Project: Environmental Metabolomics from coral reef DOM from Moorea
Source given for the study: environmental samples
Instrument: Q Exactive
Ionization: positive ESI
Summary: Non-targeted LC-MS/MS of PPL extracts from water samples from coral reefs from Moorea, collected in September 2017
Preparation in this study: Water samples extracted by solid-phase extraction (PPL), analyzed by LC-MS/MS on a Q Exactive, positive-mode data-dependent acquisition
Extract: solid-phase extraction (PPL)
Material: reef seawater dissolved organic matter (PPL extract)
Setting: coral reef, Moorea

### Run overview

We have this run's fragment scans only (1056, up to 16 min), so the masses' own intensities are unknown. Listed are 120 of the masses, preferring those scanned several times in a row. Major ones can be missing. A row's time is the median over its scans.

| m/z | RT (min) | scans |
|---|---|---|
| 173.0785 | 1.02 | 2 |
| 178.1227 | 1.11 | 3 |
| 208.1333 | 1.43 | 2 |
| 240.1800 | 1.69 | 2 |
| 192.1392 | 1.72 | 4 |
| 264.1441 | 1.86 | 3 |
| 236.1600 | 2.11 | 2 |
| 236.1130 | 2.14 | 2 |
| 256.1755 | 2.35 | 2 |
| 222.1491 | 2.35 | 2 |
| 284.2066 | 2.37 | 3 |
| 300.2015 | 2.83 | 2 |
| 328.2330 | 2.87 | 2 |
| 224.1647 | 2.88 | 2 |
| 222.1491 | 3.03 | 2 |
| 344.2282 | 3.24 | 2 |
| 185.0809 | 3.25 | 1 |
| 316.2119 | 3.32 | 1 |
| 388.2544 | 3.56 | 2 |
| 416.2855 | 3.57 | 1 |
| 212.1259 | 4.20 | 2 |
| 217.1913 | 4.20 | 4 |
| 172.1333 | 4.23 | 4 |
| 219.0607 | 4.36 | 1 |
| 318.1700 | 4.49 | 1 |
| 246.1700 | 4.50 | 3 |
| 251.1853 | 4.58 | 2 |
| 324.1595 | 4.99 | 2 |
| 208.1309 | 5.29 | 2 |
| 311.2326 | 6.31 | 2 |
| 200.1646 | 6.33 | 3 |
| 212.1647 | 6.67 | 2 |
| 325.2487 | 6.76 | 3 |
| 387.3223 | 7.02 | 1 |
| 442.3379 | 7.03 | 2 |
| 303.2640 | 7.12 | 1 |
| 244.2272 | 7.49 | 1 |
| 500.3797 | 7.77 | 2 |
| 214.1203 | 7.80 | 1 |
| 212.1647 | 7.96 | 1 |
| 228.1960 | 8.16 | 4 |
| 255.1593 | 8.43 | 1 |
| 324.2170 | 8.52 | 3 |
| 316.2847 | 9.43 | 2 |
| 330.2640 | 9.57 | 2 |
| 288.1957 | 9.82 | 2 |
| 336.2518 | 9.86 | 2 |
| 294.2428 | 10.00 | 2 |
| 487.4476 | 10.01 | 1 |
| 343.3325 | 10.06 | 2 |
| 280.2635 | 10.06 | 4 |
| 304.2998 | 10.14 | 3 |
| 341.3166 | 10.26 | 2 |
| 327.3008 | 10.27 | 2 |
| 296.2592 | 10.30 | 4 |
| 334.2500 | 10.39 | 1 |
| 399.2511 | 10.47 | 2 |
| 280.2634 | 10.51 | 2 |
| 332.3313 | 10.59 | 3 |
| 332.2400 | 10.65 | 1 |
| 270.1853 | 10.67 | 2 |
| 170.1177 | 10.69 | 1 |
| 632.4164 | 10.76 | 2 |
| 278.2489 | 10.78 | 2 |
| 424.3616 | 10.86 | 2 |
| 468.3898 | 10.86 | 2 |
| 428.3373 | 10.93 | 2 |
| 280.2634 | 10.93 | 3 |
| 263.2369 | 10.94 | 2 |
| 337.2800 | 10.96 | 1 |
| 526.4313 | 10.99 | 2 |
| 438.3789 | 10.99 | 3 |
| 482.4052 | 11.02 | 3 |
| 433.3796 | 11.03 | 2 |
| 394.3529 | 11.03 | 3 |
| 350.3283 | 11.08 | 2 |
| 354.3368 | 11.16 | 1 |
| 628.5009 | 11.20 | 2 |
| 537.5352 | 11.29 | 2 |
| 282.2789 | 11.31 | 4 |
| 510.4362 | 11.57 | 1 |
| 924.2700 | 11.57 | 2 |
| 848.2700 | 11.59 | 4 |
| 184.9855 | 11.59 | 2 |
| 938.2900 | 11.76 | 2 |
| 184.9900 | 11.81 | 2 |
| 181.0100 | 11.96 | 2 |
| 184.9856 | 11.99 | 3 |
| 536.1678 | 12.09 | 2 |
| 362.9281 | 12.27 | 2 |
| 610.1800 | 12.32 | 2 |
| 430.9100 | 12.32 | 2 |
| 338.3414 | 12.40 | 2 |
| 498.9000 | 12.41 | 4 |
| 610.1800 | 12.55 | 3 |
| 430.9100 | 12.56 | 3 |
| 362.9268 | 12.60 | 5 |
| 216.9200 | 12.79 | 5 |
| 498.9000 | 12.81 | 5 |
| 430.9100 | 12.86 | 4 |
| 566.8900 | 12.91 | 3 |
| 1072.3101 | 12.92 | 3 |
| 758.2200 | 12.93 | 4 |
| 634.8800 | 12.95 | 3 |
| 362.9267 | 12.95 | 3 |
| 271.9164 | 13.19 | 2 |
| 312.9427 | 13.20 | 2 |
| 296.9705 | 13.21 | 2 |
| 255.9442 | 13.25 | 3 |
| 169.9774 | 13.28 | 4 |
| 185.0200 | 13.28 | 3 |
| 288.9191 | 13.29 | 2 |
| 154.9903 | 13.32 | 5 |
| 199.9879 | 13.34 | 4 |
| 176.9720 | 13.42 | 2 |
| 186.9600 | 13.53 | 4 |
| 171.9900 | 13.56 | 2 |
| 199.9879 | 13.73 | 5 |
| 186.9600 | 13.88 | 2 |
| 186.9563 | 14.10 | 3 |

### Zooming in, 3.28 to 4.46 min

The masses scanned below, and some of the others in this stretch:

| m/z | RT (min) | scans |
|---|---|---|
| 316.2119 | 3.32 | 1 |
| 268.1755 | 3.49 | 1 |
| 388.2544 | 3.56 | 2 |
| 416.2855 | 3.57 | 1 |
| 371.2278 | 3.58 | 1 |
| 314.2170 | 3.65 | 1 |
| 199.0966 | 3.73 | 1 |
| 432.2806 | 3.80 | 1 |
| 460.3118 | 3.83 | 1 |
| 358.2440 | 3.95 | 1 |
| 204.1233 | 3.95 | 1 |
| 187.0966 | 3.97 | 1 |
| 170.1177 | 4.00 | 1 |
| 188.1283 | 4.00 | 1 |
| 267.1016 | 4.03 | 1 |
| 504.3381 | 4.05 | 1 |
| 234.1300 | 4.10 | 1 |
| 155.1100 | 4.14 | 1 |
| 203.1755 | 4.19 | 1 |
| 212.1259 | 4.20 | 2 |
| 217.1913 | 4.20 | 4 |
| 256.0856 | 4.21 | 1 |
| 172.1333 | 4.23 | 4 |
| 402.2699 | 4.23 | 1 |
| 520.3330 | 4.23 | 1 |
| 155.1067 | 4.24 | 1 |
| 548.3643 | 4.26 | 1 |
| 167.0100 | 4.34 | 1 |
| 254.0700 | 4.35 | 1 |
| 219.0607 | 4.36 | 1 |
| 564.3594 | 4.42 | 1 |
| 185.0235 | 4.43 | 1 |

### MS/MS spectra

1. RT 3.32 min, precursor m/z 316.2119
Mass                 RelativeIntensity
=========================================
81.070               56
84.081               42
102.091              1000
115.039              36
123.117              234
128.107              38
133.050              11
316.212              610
C16H30NO5+; most likely C16H29NO5 as [M+H]+. No structure assigned. Confidence 0.91.
Structure candidates for C16H29NO5 [M+H]+, most likely first: COC(=O)CCC(=O)OCCN1C(C)(C)CC(O)CC1(C)C (11%) | CC1(C)CC(OC(=O)CCCC(=O)O)CC(C)(C)N1CCO (in silico) (3%) | COC(=O)CCC(=O)OC1CC(C)(C)N(CCO)C(C)(C)C1 (in silico) (3%) | other (83%)
Fragment ions: 81.070: C6H9+ | 84.081: C5H10N+ | 102.091: C5H12NO+ | 123.117: C9H15+ | 316.212: precursor

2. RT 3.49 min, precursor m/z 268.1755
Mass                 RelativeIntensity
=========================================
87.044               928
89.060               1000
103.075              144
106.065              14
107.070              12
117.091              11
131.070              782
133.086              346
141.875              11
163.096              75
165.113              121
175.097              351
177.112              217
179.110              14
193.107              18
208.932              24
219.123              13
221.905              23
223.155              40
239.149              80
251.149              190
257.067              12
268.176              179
C11H26NO6+; most likely C11H22O6 as [M+NH4]+. No structure assigned. Confidence 0.95.
Structure candidates for C11H22O6 [M+NH4]+, most likely first: COCCOCCOCCOCCOCC=O (22%) | methyl 3-[2-[2-(2-methoxyethoxy)ethoxy]ethoxy]propanoate, COCCOCCOCCOCCC(=O)OC (14%) | other (64%)
Fragment ions: 87.044: C4H7O2+ | 89.060: C4H9O2+ | 103.075: C5H11O2+ | 131.070: C6H11O3+ | 133.086: C6H13O3+ | 163.096: C7H15O4+ | 165.113: C7H17O4+ | 175.097: C8H15O4+ | 177.112: C8H17O4+ | 239.149: C10H23O6+ | 251.149: C11H23O6+ | 268.176: precursor

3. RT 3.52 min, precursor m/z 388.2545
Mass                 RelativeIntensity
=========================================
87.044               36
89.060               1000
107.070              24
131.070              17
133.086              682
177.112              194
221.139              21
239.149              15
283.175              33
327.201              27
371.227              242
C16H34O9, seen as [M+NH4]+; assigned to Octaethylene glycol, OCCOCCOCCOCCOCCOCCOCCOCCO. Confidence 0.91. Class: Organooxygen compounds.
Structure candidates for C16H34O9 [M+NH4]+, most likely first: Octaethylene glycol, OCCOCCOCCOCCOCCOCCOCCOCCO (91%) | other (9%)
Fragment ions: 89.060: C4H9O2+ (piece *CCOCCO) | 133.086: C6H13O3+ (piece *CCOCCOCCO) | 177.112: C8H17O4+ (piece *CCOCCOCCOCCO) | 371.227: C16H35O9+

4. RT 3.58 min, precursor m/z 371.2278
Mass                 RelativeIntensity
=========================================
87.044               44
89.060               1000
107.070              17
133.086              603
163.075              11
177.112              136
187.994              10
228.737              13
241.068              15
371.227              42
Appears at about the same time as scan 3, and together they fit one molecule, C16H34O9, as [M+NH4]+ there and [M+H]+ here. So this ion is probably C16H35O9+.
Fragment ions: 87.044: C4H7O2+ | 89.060: C4H9O2+ | 133.086: C6H13O3+ | 177.112: C8H17O4+ | 371.227: precursor

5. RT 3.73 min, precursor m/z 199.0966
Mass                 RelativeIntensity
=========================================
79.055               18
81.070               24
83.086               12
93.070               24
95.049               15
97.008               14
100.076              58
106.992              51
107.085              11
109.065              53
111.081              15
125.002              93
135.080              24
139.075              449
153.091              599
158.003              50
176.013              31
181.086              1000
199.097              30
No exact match. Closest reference: Terrein, CCCC1CC(=O)C(=O)C1=O ([M+H]+ 155.0703), shifted by +44.0262 (+C2H4O). So [M+H]+ of C10H14O4. Treat the relationship as a lead only.
Fragment ions: 79.055: C6H7+ | 81.070: C6H9+ | 93.070: C7H9+ | 95.049: C6H7O+ | 109.065: C7H9O+ | 135.080: C9H11O+ | 139.075: C8H11O2+ | 153.091: C9H13O2+ | 181.086: C10H13O3+ | 199.097: precursor

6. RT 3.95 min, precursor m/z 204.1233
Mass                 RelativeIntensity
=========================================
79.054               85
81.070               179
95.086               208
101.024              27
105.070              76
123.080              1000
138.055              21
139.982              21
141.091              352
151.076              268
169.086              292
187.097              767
Ion formula C9H18NO4+; adduct and structure open. Confidence 1.00.
Fragment ions: 79.054: C6H7+ | 81.070: C6H9+ | 95.086: C7H11+ | 105.070: C8H9+ | 123.080: C8H11O+ | 141.091: C8H13O2+ | 151.076: C9H11O2+ | 169.086: C9H13O3+ | 187.097: C9H15O4+

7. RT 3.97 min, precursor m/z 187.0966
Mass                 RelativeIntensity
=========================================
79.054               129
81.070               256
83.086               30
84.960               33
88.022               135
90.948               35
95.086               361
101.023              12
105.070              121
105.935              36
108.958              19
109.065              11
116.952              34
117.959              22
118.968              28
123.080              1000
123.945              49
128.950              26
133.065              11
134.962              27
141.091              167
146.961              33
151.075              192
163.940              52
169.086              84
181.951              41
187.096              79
Ion formula C9H15O4+; adduct and structure open. Confidence 1.00.
Fragment ions: 79.054: C6H7+ | 81.070: C6H9+ | 95.086: C7H11+ | 105.070: C8H9+ | 123.080: C8H11O+ | 141.091: C8H13O2+ | 151.075: C9H11O2+ | 169.086: C9H13O3+ | 187.096: precursor

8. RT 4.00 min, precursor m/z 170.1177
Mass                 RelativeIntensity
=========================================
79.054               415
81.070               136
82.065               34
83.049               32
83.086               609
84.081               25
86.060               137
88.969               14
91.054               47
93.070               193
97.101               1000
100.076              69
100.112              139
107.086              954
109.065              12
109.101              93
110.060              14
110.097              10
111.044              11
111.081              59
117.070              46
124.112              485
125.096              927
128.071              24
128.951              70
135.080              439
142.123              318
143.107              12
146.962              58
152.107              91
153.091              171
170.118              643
Ion formula C9H16NO2+; adduct and structure open. Confidence 1.00.
Fragment ions: 79.054: C6H7+ | 81.070: C6H9+ | 83.086: C6H11+ | 86.060: C4H8NO+ | 91.054: C7H7+ | 93.070: C7H9+ | 97.101: C7H13+ | 100.076: C5H10NO+ | 100.112: C6H14N+ | 107.086: C8H11+ | 109.101: C8H13+ | 111.081: C7H11O+ | 117.070: C9H9+ | 124.112: C8H14N+ | 125.096: C8H13O+ | 135.080: C9H11O+ | 142.123: C8H16NO+ | 152.107: C9H14NO+ | 153.091: C9H13O2+ | 170.118: precursor

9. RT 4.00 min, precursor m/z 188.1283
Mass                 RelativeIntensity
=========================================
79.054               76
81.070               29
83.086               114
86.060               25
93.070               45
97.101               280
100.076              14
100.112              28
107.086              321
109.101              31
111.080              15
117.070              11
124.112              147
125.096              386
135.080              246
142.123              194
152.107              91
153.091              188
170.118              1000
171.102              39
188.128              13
Tentatively 9-amino-9-oxononanoic acid, NC(=O)CCCCCCCC(=O)O (C9H17NO3, [M+H]+). Confidence 0.53. Class: Fatty Acyls.
Structure candidates for C9H17NO3 [M+H]+, most likely first: 9-amino-9-oxononanoic acid, NC(=O)CCCCCCCC(=O)O (53%) | 8-amino-7-oxononanoic acid, CC(N)C(=O)CCCCCC(=O)O (7%) | 8-amino-2-methyl-8-oxooctanoic acid, CC(CCCCCC(N)=O)C(=O)O (5%) | other (35%)
Fragment ions: 79.054: C6H7+ | 83.086: C6H11+ | 93.070: C7H9+ | 97.101: C7H13+ | 107.086: C8H11+ | 124.112: C8H14N+ | 125.096: C8H13O+ | 135.080: C9H11O+ | 142.123: C8H16NO+ | 152.107: C9H14NO+ | 153.091: C9H13O2+ | 170.118: C9H16NO2+ | 188.128: precursor

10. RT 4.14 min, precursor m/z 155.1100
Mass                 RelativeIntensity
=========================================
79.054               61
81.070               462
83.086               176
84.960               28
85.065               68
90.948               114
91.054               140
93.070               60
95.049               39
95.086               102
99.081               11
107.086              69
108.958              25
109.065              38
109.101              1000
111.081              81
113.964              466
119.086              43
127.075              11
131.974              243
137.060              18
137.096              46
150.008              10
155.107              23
No formula scored well. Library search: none.

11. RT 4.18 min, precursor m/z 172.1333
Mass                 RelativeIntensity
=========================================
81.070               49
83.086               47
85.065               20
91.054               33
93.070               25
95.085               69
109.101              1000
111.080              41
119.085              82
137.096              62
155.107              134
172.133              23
Ion formula C9H18NO2+; adduct and structure open. Confidence 1.00.
Fragment ions: 81.070: C6H9+ | 83.086: C6H11+ | 95.085: C7H11+ | 109.101: C8H13+ | 111.080: C7H11O+ | 119.085: C9H11+ | 137.096: C9H13O+ | 155.107: C9H15O2+ | 172.133: precursor

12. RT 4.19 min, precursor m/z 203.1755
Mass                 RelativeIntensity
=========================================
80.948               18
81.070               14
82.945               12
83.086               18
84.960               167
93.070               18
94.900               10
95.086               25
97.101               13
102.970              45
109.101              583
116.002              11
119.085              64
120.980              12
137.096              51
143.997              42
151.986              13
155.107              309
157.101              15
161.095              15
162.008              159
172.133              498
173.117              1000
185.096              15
Best ion formula, uncertain: C10H23N2O2+. This ion alone may not settle the call. Some main peaks are unassigned, so the spectrum may be mixed.

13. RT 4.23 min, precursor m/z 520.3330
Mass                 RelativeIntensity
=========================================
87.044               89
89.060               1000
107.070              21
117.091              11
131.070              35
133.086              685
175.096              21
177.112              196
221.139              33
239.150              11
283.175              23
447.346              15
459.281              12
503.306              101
Level 2: undecaethylene glycol | C22H46O12 | [M+NH4]+ | C(O)COCCOCCOCCOCCOCCOCCOCCOCCOCCOCCO. Compound class: Organic oxygen compounds > Organooxygen compounds.
Fragment ions: 87.044: C4H7O2+ | 89.060: C4H9O2+ (piece *CCOCCO) | 131.070: C6H11O3+ | 133.086: C6H13O3+ (piece *CCOCCOCCO) | 175.096: C8H15O4+ | 177.112: C8H17O4+ (piece *CCOCCOCCOCCO) | 221.139: C10H21O5+ (piece *CCOCCOCCOCCOCCO) | 503.306: C22H47O12+

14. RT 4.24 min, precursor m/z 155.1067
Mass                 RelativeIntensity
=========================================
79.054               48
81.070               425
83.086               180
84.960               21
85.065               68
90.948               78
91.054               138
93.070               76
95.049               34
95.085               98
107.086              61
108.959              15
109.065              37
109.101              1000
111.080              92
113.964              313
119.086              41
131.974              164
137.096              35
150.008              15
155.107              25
C9H15O2+; most likely C9H14O2 as [M+H]+. No structure assigned. Confidence 0.92.
Structure candidates for C9H14O2 [M+H]+, most likely first: 3-ethyl-2-ethylidenepentanedial, CC=C(C=O)C(CC)CC=O (6%) | 5,5-dimethyl-3-methylideneoxepan-2-one, C=C1CC(C)(C)CCOC1=O (3%) | 3-methylidene-4-propan-2-yloxan-2-one, C=C1C(=O)OCCC1C(C)C (3%) | other (88%)
Fragment ions: 79.054: C6H7+ | 81.070: C6H9+ | 83.086: C6H11+ | 85.065: C5H9O+ | 91.054: C7H7+ | 93.070: C7H9+ | 95.085: C7H11+ | 107.086: C8H11+ | 109.101: C8H13+ | 111.080: C7H11O+ | 119.086: C9H11+ | 155.107: precursor

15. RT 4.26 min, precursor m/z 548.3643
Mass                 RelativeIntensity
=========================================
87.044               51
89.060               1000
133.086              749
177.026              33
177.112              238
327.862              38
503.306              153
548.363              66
C24H54NO12+; most likely C24H50O12 as [M+NH4]+. No structure assigned. Confidence 0.94. Class: Organooxygen compounds.
Structure candidates for C24H50O12 [M+NH4]+, most likely first: CCOCCOCCOCCOCCOCCOCCOCCOCCOCCOCCOCCO (in silico) (13%) | other (87%)
Fragment ions: 87.044: C4H7O2+ | 89.060: C4H9O2+ | 133.086: C6H13O3+ | 177.112: C8H17O4+ | 503.306: C22H47O12+ | 548.363: precursor

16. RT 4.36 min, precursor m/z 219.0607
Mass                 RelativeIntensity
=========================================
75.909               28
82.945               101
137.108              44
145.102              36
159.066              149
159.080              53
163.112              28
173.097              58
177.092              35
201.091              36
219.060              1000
No formula scored well. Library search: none.

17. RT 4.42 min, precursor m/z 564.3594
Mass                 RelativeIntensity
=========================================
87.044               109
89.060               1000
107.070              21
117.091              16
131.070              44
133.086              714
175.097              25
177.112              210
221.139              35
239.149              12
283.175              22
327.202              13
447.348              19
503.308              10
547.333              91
Level 2: dodecaethylene glycol | C24H50O13 | [M+NH4]+ | OCCOCCOCCOCCOCCOCCOCCOCCOCCOCCOCCOCCO.
Fragment ions: 87.044: C4H7O2+ | 89.060: C4H9O2+ (piece *CCOCCO) | 117.091: C6H13O2+ | 131.070: C6H11O3+ | 133.086: C6H13O3+ (piece *CCOCCOCCO) | 175.097: C8H15O4+ | 177.112: C8H17O4+ (piece *CCOCCOCCOCCO) | 221.139: C10H21O5+ (piece *CCOCCOCCOCCOCCO) | 547.333: C24H51O13+

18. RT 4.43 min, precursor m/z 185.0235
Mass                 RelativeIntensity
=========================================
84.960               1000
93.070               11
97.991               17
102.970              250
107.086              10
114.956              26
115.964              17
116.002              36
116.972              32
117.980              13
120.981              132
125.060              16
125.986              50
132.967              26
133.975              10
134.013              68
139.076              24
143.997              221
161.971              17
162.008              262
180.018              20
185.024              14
Likely calcium adduct ion: CaC5H9N2O3+. Confidence 0.93.

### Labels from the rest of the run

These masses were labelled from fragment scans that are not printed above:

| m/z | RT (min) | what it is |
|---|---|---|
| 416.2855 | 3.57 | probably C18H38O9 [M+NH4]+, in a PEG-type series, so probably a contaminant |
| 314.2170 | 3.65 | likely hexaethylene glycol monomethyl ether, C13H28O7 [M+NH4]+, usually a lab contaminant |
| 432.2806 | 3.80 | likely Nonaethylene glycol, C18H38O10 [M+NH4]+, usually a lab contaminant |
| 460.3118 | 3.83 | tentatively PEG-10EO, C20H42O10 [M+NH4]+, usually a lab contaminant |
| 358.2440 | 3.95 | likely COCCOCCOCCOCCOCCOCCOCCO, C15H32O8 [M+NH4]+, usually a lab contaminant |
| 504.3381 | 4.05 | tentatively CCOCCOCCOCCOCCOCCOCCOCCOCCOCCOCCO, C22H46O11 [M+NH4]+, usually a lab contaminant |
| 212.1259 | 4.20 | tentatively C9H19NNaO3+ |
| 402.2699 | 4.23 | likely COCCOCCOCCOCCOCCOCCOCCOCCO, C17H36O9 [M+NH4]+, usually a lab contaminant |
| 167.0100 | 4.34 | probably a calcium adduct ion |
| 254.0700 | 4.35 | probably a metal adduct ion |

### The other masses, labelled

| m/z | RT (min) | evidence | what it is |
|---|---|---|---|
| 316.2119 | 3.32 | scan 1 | probably C16H29NO5 [M+H]+ |
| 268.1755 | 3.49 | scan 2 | probably C11H22O6 [M+NH4]+ |
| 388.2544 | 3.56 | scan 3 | Octaethylene glycol, C16H34O9 [M+NH4]+, usually a lab contaminant |
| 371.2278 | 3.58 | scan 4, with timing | probably [M+H]+ of the molecule that gives 388.2544 (Octaethylene glycol), usually a lab contaminant |
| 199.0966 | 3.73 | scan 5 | probably C10H14O4 [M+H]+ |
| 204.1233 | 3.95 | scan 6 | C9H18NO4+ |
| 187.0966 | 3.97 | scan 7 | C9H15O4+ |
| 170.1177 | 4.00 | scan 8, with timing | probably [M+H-H2O]+ of the molecule that gives 188.1283 (tentatively 9-amino-9-oxononanoic acid) |
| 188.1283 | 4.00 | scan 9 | tentatively 9-amino-9-oxononanoic acid, C9H17NO3 [M+H]+ |
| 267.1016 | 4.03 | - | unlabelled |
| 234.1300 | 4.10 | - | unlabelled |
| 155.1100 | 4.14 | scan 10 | unlabelled |
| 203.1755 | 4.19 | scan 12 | tentatively C10H23N2O2+ (the spectrum may be mixed) |
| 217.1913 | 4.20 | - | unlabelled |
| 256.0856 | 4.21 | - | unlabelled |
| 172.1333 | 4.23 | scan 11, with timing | probably [M+NH4]+ of the molecule that gives 155.1067 (C9H14O2) |
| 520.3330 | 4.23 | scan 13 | putatively undecaethylene glycol, C22H46O12 [M+NH4]+, usually a lab contaminant |
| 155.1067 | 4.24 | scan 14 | probably C9H14O2 [M+H]+ |
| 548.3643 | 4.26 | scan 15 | probably C24H50O12 [M+NH4]+, in a PEG-type series, so probably a contaminant |
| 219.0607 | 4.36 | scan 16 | unlabelled |
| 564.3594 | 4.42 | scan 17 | putatively dodecaethylene glycol, C24H50O13 [M+NH4]+, usually a lab contaminant |
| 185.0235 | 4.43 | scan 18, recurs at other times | probably a calcium adduct ion (perhaps background, or a peak's tail) |

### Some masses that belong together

- At 3.56 min, 2 masses probably come from one molecule, Octaethylene glycol (C16H34O9), usually a lab contaminant: 388.2544 [M+NH4]+ and 371.2278 [M+H]+.
- At 4.00 min, 2 masses probably come from one molecule, tentatively 9-amino-9-oxononanoic acid (C9H17NO3): 188.1283 [M+H]+ and 170.1177 [M+H-H2O]+.
- At 4.24 min, 2 masses probably come from one molecule, C9H14O2: 155.1067 [M+H]+ and 172.1333 [M+NH4]+.